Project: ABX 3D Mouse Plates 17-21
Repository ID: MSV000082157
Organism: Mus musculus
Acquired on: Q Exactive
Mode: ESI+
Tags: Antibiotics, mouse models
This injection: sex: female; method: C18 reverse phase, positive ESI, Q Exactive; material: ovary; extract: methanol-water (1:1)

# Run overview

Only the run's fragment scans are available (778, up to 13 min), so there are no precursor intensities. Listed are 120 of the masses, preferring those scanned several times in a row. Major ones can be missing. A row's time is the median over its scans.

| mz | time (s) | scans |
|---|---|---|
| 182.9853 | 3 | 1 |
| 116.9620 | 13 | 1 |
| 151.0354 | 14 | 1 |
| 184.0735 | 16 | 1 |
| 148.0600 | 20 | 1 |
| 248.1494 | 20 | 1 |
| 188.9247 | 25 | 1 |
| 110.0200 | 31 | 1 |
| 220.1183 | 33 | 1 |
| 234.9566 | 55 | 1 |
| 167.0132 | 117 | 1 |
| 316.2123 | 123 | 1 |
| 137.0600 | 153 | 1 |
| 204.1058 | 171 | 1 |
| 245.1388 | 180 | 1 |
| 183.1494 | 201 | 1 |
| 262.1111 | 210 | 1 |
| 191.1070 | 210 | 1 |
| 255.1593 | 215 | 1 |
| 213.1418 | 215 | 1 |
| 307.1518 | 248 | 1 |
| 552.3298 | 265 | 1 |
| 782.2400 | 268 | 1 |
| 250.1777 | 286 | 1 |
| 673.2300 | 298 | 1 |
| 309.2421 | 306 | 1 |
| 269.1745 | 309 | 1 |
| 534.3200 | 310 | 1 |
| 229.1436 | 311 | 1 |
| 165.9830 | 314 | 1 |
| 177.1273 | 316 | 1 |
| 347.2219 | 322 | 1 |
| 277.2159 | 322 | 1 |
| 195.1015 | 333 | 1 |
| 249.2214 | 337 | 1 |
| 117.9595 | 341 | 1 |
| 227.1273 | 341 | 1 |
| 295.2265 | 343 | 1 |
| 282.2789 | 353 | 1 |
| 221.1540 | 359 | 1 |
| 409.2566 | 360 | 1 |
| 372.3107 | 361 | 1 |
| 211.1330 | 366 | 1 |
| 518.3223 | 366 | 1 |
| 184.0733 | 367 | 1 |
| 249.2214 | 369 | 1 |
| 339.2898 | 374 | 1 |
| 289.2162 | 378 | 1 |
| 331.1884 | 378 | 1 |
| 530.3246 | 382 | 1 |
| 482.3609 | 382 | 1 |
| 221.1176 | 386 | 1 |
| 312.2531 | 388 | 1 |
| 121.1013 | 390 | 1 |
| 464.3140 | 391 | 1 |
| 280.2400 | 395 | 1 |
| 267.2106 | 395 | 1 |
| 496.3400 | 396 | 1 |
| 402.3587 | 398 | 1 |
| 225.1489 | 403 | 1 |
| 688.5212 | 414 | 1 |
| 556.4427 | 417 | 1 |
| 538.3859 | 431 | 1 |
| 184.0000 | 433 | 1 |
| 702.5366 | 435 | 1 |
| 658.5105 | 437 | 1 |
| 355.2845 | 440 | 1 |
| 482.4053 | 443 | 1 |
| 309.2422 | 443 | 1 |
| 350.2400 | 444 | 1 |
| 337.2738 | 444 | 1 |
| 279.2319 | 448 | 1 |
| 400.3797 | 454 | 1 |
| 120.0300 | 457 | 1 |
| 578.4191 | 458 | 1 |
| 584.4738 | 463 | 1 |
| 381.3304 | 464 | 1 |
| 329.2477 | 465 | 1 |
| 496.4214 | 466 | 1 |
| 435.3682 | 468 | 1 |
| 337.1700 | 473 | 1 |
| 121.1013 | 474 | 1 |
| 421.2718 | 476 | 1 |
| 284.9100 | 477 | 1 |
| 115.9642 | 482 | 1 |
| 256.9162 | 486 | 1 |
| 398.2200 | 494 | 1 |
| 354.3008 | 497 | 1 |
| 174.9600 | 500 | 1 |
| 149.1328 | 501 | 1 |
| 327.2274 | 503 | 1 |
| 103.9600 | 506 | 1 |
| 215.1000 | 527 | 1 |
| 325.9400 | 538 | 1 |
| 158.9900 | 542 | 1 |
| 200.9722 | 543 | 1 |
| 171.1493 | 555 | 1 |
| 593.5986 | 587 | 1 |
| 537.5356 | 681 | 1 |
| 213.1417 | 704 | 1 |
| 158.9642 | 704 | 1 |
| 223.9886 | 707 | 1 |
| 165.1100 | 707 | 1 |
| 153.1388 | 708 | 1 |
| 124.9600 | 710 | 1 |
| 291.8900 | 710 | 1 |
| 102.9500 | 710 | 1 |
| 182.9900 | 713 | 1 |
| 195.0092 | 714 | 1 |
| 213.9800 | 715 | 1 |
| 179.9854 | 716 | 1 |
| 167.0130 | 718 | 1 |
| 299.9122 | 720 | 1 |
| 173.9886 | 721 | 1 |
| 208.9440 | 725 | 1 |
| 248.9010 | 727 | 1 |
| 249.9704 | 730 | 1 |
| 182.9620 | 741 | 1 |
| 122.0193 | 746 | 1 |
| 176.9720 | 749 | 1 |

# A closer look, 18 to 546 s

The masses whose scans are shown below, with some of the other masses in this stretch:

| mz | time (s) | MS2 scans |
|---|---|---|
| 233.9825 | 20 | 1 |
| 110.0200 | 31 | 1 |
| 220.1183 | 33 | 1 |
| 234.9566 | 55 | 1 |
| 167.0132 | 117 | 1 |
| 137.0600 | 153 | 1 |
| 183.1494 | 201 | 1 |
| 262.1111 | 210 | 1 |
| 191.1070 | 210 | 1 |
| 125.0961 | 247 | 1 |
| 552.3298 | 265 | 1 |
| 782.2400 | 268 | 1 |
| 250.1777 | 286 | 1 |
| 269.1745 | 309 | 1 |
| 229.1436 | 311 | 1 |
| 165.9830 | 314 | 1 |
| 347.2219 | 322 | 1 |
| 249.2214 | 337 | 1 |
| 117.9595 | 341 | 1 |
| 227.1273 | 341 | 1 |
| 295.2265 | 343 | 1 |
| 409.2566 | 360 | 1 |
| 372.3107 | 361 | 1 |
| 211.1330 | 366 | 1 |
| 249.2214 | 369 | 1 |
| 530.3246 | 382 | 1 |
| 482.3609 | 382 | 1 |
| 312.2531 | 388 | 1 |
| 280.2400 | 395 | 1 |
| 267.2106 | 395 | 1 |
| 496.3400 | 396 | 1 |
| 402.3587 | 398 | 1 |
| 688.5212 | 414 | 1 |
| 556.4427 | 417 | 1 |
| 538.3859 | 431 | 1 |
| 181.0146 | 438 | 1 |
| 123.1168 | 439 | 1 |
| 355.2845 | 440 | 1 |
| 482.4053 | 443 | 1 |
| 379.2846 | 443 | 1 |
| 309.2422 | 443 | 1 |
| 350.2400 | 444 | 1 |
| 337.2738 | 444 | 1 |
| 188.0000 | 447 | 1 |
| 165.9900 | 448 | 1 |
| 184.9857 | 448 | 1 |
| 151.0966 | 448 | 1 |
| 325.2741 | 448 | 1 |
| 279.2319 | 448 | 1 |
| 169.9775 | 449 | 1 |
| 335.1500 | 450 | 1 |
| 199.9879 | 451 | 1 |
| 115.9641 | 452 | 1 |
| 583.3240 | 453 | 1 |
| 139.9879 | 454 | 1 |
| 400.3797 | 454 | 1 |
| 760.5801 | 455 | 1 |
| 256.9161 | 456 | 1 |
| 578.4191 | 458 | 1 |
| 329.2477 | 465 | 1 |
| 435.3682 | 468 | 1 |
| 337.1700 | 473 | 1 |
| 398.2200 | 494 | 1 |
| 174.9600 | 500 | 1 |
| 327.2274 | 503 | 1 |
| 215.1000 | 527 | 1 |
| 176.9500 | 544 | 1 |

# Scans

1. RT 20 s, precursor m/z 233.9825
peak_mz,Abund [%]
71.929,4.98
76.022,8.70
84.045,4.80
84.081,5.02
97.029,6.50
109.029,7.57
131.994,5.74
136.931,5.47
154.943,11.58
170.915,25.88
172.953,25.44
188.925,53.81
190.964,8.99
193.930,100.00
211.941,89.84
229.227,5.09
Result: Reads as inorganic or metal-containing ion.

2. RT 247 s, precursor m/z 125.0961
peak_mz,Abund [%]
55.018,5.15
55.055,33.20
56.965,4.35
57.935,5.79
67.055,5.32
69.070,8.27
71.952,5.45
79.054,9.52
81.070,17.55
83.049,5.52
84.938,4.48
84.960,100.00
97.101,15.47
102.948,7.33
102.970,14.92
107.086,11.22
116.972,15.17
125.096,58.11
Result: The ion is C8H13O+.

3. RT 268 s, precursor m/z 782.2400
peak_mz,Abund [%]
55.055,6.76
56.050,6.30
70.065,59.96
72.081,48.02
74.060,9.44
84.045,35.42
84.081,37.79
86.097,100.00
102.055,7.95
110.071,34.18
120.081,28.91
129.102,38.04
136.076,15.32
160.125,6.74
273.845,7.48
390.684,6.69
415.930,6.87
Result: Low-mass fragments fit 136.076 C8H10NO+, 129.102 C6H13N2O+, 120.081 C8H10N+, 110.071 C5H8N3+, 102.055 C4H8NO2+, 86.097 C5H12N+, 84.081 C5H10N+, 84.045 C4H6NO+, 74.060 C3H8NO+, 72.081 C4H10N+, 70.065 C4H8N+, 56.050 C3H6N+, 55.055 C4H7+.

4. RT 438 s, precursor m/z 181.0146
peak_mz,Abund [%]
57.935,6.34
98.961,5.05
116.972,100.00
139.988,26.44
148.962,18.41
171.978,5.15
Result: Reads as inorganic or metal-containing ion.

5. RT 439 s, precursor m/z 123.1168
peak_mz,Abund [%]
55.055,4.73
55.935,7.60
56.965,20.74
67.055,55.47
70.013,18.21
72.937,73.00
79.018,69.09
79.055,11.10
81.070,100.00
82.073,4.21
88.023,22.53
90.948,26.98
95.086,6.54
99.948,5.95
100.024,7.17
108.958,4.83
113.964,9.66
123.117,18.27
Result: The ion is C9H15+.

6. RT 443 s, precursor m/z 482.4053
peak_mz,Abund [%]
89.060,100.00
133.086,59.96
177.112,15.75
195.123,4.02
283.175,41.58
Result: Ion C25H56NO7+, likely [M+NH4]+ of C25H52O7; structure open. Class: Organooxygen compounds.
Chance of each structure for C25H52O7 [M+NH4]+: CCCCCCCCCCCCCOCCOCCOCCOCCOCCOCCO (27%); CCCCCCCCCCCC(C)OCCOCCOCCOCCOCCOCCO (in silico) (8%); other (65%)
Assigned peaks: m/z 283.175 C12H27O7+; m/z 195.123 C8H19O5+

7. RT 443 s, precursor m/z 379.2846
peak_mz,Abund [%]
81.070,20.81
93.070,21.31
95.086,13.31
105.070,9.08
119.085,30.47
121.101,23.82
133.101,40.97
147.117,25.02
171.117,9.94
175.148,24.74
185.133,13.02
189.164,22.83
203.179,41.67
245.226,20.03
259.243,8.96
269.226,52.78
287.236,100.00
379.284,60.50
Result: Ion C23H39O4+, likely [M+H]+ of C23H38O4; structure open. Class: Glycerolipids.
Assigned peaks: m/z 379.284 C23H39O4+ (precursor); m/z 287.236 C20H31O+ loss of C3H8O3; m/z 269.226 C20H29+; m/z 259.243 C19H31+; m/z 245.226 C18H29+; m/z 203.179 C15H23+; m/z 189.164 C14H21+; m/z 185.133 C14H17+; m/z 175.148 C13H19+; m/z 171.117 C13H15+; m/z 147.117 C11H15+; m/z 133.101 C10H13+; m/z 121.101 C9H13+; m/z 119.085 C9H11+; m/z 105.070 C8H9+; m/z 95.086 C7H11+; m/z 93.070 C7H9+; m/z 81.070 C6H9+

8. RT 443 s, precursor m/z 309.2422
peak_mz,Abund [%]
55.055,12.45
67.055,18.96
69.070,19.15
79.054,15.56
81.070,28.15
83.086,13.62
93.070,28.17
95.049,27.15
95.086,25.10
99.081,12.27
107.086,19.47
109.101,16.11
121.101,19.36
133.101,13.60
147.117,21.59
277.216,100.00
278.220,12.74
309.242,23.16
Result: Likely the lipid FA 18:3;O methyl ester (C19H32O3, [M+H]+).
Assigned peaks: m/z 309.242 C19H33O3+ (precursor); m/z 277.216 C18H29O2+ loss of CH4O; m/z 147.117 C11H15+; m/z 133.101 C10H13+; m/z 121.101 C9H13+; m/z 109.101 C8H13+; m/z 107.086 C8H11+; m/z 99.081 C6H11O+; m/z 95.086 C7H11+; m/z 95.049 C6H7O+; m/z 93.070 C7H9+; m/z 83.086 C6H11+; m/z 81.070 C6H9+; m/z 79.054 C6H7+; m/z 69.070 C5H9+; m/z 67.055 C5H7+; m/z 55.055 C4H7+

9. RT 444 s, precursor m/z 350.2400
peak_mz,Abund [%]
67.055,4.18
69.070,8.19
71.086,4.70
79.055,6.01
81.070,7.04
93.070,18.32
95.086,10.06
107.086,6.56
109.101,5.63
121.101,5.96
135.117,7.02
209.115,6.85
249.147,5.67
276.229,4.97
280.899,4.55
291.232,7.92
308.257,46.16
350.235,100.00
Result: Low-mass fragments fit 135.117 C10H15+, 121.101 C9H13+, 109.101 C8H13+, 107.086 C8H11+, 95.086 C7H11+, 93.070 C7H9+, 81.070 C6H9+, 79.055 C6H7+, 71.086 C5H11+, 69.070 C5H9+, 67.055 C5H7+.

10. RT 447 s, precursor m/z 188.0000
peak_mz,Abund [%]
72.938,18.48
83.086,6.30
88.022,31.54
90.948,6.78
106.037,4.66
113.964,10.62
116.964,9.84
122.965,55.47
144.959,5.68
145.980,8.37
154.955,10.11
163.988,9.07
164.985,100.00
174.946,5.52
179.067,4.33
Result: Reads as inorganic or metal-containing ion.

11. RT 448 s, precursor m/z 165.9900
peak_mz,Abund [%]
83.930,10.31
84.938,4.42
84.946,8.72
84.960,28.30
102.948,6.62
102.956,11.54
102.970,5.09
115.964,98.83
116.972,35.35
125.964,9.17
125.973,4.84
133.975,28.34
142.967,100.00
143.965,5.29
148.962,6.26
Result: Reads as inorganic or metal-containing ion.

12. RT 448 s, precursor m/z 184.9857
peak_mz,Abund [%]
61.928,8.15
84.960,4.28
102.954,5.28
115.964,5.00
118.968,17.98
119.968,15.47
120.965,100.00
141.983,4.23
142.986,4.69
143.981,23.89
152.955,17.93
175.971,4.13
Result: Reads as inorganic or metal-containing ion.

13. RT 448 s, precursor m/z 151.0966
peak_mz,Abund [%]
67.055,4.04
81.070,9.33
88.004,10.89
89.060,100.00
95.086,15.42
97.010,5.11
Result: Likely Triethylene glycol, OCCOCCOCCO (C6H14O4, [M+H]+). Class: Organooxygen compounds.
Chance of each structure for C6H14O4 [M+H]+: Triethylene glycol, OCCOCCOCCO (82%); other (18%)
Assigned peaks: m/z 89.060 C4H9O2+ (*CCOCCO); m/z 67.055 C5H7+

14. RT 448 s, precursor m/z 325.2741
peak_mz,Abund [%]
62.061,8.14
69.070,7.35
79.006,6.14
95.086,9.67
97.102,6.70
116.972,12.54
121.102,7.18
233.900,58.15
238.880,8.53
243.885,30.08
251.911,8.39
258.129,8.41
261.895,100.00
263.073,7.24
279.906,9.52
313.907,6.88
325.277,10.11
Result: Best ion formula, uncertain: C20H37O3+. A better scan would help confirm this. Some main peaks are unassigned, so the spectrum may be mixed.

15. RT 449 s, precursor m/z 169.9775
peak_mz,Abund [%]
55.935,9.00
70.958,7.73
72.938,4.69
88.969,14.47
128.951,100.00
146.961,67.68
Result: Reads as inorganic or metal-containing ion.

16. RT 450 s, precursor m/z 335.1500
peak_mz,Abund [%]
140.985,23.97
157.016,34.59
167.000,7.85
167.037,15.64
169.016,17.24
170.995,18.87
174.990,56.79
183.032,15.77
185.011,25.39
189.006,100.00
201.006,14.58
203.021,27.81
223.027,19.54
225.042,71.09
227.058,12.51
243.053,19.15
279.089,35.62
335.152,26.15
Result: Probably not a sample metabolite as such: nickel adduct ion, NiC16H27N3O+.

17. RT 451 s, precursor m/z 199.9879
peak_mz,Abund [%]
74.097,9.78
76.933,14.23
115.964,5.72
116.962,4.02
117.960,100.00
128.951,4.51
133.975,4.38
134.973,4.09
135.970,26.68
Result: Reads as inorganic or metal-containing ion.

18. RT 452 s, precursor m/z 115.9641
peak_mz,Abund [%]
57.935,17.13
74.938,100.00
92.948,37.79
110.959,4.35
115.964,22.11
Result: Reads as inorganic or metal-containing ion.

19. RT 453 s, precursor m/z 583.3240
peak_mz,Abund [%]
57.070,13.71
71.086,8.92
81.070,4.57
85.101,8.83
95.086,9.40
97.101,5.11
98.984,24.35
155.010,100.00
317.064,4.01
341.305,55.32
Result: Likely the lipid LPI 18:0 (C27H53O12P, [M+H-H2O]+).
Assigned peaks: m/z 341.305 C21H41O3+; m/z 317.064 C9H18O10P+; m/z 155.010 C3H8O5P+; m/z 98.984 H4O4P+; m/z 97.101 C7H13+; m/z 95.086 C7H11+; m/z 85.101 C6H13+; m/z 81.070 C6H9+; m/z 71.086 C5H11+; m/z 57.070 C4H9+

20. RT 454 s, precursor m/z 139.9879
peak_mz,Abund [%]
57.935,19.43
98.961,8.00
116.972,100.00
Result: Reads as inorganic or metal-containing ion. A better scan would help confirm this.

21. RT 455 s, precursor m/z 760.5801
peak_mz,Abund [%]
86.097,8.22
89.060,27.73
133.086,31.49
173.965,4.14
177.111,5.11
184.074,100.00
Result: Low-mass fragments fit 133.086 C6H13O3+, 89.060 C4H9O2+, 86.097 C5H12N+.

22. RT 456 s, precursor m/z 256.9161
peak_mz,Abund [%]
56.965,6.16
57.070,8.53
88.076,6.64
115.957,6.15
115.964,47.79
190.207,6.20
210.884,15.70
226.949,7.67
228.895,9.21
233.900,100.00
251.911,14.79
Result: Reads as inorganic or metal-containing ion.

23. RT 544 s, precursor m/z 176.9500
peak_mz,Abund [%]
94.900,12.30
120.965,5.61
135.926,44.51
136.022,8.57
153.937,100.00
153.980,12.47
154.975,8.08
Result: Reads as inorganic or metal-containing ion.

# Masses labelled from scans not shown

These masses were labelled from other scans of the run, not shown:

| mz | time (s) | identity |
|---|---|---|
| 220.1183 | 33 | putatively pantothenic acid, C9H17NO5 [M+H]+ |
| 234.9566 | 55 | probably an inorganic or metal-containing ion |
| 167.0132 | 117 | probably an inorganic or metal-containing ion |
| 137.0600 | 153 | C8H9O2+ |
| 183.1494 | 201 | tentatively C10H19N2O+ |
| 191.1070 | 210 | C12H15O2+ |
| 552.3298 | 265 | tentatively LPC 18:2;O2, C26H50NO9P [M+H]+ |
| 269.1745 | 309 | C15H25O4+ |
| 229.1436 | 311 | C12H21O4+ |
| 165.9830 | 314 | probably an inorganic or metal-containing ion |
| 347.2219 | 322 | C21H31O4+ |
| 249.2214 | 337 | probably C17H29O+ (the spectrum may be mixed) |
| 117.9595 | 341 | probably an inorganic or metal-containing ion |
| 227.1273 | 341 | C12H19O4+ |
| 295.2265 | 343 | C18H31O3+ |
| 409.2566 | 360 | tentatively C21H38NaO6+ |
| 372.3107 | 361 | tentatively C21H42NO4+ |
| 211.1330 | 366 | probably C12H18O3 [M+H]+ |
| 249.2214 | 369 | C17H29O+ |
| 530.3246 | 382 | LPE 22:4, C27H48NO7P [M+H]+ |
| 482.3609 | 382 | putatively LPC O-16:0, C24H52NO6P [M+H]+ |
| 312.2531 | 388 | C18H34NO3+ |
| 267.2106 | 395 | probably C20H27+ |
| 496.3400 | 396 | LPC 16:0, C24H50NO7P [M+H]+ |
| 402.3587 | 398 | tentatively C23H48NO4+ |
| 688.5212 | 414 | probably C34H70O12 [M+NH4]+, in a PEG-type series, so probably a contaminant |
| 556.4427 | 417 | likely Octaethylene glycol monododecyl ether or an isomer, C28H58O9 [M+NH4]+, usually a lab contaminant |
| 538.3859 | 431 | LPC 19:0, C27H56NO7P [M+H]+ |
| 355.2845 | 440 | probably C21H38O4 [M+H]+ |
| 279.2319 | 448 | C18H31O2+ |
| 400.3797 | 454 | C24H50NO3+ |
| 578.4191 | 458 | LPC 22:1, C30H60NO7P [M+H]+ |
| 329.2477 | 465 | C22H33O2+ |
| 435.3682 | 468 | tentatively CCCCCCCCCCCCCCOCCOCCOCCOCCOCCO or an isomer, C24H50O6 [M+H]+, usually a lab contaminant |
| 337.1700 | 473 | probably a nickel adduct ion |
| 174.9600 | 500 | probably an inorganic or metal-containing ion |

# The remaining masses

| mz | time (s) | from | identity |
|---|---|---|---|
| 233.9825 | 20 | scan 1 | probably an inorganic or metal-containing ion |
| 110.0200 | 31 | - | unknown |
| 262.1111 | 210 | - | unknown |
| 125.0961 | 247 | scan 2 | probably C8H13O+ |
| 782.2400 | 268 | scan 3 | unknown |
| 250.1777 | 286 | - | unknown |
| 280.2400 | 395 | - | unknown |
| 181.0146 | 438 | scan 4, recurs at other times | probably an inorganic or metal-containing ion (perhaps background, or a peak's tail) |
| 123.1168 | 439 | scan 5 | probably C9H15+ |
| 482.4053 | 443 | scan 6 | probably C25H52O7 [M+NH4]+ |
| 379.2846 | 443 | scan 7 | probably C23H38O4 [M+H]+ |
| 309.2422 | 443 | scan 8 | likely FA 18:3;O methyl ester, C19H32O3 [M+H]+ |
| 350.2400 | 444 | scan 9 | unknown |
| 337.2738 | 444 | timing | probably [M+H-H2O]+ of the molecule that gives 355.2845 (C21H38O4) |
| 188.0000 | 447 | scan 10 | probably an inorganic or metal-containing ion |
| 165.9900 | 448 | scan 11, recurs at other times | probably an inorganic or metal-containing ion (perhaps background, or a peak's tail) |
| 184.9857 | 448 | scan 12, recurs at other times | probably an inorganic or metal-containing ion (perhaps background, or a peak's tail) |
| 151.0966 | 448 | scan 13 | likely Triethylene glycol, C6H14O4 [M+H]+, usually a lab contaminant |
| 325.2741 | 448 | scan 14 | tentatively C20H37O3+ (the spectrum may be mixed) |
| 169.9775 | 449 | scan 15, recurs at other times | probably an inorganic or metal-containing ion (perhaps background, or a peak's tail) |
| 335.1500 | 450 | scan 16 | probably a nickel adduct ion |
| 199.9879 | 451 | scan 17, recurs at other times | probably an inorganic or metal-containing ion (perhaps background, or a peak's tail) |
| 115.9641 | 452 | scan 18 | probably an inorganic or metal-containing ion |
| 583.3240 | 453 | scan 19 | likely LPI 18:0, C27H53O12P [M+H-H2O]+ |
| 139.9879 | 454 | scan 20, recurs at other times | probably an inorganic or metal-containing ion (perhaps background, or a peak's tail) |
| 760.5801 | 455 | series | likely an ethoxylated polymer, one of a series 44.026 Da apart in neutral mass |
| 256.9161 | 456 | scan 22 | probably an inorganic or metal-containing ion |
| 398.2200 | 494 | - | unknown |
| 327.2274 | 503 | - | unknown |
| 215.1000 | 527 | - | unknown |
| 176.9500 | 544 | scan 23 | probably an inorganic or metal-containing ion |

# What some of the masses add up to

- At 440 s, 2 masses probably come from one molecule, C21H38O4: 355.2845 [M+H]+ and 337.2738 [M+H-H2O]+.